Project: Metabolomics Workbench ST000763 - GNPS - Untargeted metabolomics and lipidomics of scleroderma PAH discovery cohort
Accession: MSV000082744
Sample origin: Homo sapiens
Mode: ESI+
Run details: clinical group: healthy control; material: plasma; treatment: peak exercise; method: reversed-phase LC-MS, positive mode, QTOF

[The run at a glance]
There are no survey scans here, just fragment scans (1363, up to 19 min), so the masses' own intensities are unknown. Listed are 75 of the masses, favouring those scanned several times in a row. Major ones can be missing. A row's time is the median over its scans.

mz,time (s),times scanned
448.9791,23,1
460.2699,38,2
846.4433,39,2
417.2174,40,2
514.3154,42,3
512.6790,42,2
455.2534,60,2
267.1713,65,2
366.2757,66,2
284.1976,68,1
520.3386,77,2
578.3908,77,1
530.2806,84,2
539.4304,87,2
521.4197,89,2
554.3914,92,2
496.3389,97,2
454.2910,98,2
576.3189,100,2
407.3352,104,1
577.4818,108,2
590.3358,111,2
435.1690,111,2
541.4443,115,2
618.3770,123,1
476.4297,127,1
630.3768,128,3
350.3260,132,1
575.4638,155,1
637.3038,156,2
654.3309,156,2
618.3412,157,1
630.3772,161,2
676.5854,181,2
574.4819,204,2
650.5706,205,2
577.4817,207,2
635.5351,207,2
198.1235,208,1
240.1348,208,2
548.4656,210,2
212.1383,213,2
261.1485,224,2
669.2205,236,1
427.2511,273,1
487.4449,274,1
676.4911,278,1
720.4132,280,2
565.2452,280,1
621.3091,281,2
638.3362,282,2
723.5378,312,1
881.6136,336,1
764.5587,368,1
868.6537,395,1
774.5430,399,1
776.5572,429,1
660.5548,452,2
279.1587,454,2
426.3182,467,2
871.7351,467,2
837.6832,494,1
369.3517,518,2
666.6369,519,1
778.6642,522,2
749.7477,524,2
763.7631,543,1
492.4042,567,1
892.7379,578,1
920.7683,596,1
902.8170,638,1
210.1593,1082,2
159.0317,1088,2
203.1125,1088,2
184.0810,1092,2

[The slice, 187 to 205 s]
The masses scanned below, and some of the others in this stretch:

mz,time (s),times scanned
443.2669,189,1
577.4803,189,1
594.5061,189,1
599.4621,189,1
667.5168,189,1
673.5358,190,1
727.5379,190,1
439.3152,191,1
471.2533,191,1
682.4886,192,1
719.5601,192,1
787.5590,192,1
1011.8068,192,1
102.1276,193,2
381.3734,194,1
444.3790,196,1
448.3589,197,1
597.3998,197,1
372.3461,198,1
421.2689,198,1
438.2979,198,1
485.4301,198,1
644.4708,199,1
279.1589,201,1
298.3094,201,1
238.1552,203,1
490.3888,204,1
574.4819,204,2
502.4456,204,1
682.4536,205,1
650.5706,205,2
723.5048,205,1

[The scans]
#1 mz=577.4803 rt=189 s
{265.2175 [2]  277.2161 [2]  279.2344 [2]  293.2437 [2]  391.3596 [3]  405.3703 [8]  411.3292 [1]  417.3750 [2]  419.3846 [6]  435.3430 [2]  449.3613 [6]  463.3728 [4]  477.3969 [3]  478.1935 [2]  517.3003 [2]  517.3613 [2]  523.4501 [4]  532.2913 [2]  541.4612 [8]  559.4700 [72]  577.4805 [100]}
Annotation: Tentative composition C36H65O5+. (p = 0.56).
Peaks: m/z 577.4805 C36H65O5+ (precursor); m/z 559.4700 C36H63O4+ (loss of H2O); m/z 541.4612 C36H61O3+ (loss of 2 H2O); m/z 523.4501 C36H59O2+ (loss of 3 H2O); m/z 477.3969 C30H53O4+; m/z 449.3613 C28H49O4+; m/z 405.3703 C27H49O2+; m/z 391.3596 C26H47O2+

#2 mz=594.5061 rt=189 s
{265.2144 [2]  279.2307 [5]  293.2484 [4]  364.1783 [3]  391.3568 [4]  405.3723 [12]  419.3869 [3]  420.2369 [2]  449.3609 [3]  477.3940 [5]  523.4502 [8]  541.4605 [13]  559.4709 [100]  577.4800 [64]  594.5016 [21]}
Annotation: C36H68NO5+; most likely C36H64O5 as [M+NH4]+. No structure assigned. (p = 0.87).
Peaks: m/z 577.4800 C36H65O5+ (loss of NH3); m/z 559.4709 C36H63O4+ (loss of H2O + NH3); m/z 541.4605 C36H61O3+ (loss of 2 H2O + NH3); m/z 523.4502 C36H59O2+; m/z 477.3940 C30H53O4+; m/z 405.3723 C27H49O2+; m/z 293.2484 C19H33O2+; m/z 279.2307 C18H31O2+

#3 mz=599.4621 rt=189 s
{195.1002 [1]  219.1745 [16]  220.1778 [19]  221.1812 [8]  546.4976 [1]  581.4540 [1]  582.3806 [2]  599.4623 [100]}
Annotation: Elutes with scan 2, and the two masses fit one molecule, C36H64O5, as [M+NH4]+ there and [M+Na]+ here. So this ion is probably C36H64NaO5+.

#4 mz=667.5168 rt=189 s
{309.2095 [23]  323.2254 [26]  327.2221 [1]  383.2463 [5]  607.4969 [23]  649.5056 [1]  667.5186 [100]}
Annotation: Candidate ion formulas, none certain: C38H72N2O5P+, score 0.26. Neutral losses: C2H4O2 to 607.4969.

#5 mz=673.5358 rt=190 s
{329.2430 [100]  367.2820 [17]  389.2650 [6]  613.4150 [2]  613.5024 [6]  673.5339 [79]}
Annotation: Candidate ion formulas, none certain: C37H73N2O8+, score 0.17.

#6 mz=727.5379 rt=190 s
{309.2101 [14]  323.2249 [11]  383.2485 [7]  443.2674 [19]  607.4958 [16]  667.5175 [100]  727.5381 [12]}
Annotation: Candidate ion formulas, none certain: C40H76N2O7P+, score 0.22. Neutral losses: C2H4O2 to 667.5175.

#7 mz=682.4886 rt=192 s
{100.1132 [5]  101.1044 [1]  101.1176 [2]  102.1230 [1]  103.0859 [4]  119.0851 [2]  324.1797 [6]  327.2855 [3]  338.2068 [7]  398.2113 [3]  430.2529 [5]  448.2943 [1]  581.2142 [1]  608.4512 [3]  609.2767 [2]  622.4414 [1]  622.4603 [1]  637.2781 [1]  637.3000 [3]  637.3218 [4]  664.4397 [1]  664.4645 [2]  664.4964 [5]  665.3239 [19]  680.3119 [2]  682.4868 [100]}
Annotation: By mass alone: 103.0859 C4H11N2O+, 100.1132 C6H14N+.

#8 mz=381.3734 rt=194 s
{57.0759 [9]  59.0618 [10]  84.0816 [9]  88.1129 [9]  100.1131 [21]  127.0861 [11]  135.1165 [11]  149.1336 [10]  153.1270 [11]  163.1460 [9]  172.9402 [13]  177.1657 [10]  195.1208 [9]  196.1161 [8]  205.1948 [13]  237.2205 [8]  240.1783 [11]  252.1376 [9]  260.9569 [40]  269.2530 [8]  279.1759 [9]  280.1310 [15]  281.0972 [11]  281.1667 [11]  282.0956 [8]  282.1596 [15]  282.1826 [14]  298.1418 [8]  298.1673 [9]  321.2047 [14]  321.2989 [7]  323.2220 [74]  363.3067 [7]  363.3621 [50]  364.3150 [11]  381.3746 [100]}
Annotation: Neutral losses: H2O to 363.3621. By mass alone: 149.1336 C11H17+, 100.1131 C6H14N+, 88.1129 C5H14N+, 84.0816 C5H10N+.

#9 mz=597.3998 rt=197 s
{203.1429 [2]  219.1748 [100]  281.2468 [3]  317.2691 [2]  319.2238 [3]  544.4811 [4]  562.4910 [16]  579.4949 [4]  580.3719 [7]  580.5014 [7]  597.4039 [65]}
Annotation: Candidate ion formulas, none certain: C34H53N4O5+, score 0.22.

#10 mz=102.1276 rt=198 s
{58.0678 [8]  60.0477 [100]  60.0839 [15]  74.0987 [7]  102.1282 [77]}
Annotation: Tentative composition C6H16N+.

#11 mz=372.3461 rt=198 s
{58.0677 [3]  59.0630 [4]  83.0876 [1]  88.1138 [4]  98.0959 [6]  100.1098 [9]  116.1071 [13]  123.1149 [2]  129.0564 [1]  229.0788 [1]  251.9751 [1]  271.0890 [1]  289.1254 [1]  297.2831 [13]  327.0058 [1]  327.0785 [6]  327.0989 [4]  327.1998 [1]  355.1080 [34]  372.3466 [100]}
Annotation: Tentative composition C22H46NO3+. The call may need more than this one scan.

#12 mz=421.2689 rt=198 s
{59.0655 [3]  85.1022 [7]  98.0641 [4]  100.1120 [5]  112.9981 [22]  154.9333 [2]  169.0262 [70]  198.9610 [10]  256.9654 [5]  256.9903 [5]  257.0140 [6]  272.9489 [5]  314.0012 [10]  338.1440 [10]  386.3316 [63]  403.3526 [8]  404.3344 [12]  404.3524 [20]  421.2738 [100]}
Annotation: By mass alone: 100.1120 C6H14N+, 85.1022 C6H13+.

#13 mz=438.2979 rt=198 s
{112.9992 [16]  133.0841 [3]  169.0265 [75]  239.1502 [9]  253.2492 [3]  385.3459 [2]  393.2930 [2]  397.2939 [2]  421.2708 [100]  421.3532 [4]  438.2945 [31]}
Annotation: Candidate ion formulas, none certain: C21H45NO6P+, score 0.61. Assuming C21H45NO6P+: assigned product ions: 421.2708 C21H42O6P+, 169.0265 C4H10O5P+, 112.9992 CH6O4P+. Neutral losses: NH3 to 421.2708.

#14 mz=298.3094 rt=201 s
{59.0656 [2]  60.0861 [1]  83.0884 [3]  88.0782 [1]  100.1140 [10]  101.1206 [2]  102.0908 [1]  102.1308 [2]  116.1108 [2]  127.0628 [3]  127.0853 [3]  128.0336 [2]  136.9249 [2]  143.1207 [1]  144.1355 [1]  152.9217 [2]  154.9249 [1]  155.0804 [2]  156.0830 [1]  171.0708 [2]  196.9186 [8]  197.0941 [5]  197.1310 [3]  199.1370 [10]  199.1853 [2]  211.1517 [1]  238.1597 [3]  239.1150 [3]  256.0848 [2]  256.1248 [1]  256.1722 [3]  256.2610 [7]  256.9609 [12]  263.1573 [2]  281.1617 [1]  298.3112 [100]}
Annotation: Tentative composition C19H40NO+.

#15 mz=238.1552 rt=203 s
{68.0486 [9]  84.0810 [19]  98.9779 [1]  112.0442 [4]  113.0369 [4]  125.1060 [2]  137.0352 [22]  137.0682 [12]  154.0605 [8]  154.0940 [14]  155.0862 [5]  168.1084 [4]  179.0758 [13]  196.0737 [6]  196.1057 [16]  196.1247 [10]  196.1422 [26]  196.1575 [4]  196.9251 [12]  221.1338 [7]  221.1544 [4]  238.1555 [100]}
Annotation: Tentative composition C12H20N3O2+. This scan alone may not settle the call.

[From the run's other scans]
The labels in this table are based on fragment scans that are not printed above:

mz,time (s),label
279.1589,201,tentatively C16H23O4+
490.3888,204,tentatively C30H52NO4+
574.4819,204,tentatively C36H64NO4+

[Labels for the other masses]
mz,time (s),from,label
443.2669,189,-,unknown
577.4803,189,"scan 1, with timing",probably [M+H]+ of the molecule that gives 594.5061 (C36H64O5)
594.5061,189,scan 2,probably C36H64O5 [M+NH4]+
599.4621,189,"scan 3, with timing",probably [M+Na]+ of the molecule that gives 594.5061 (C36H64O5)
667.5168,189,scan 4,unknown
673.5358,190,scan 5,unknown
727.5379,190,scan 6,unknown
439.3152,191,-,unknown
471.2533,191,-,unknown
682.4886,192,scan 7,unknown
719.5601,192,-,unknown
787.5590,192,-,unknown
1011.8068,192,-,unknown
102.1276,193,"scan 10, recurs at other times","tentatively C6H16N+ (perhaps background, or a peak's tail)"
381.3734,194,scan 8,unknown
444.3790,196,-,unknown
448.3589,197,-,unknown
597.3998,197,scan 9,unknown
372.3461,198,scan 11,tentatively C22H46NO3+
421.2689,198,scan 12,unknown
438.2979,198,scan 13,unknown
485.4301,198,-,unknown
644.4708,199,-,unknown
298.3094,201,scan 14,tentatively C19H40NO+
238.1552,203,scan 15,tentatively C12H20N3O2+
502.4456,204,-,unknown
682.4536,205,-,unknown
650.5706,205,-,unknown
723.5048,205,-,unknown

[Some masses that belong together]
- At 189 s, 3 masses probably come from one molecule, C36H64O5: 594.5061 [M+NH4]+, 577.4803 [M+H]+ and 599.4621 [M+Na]+.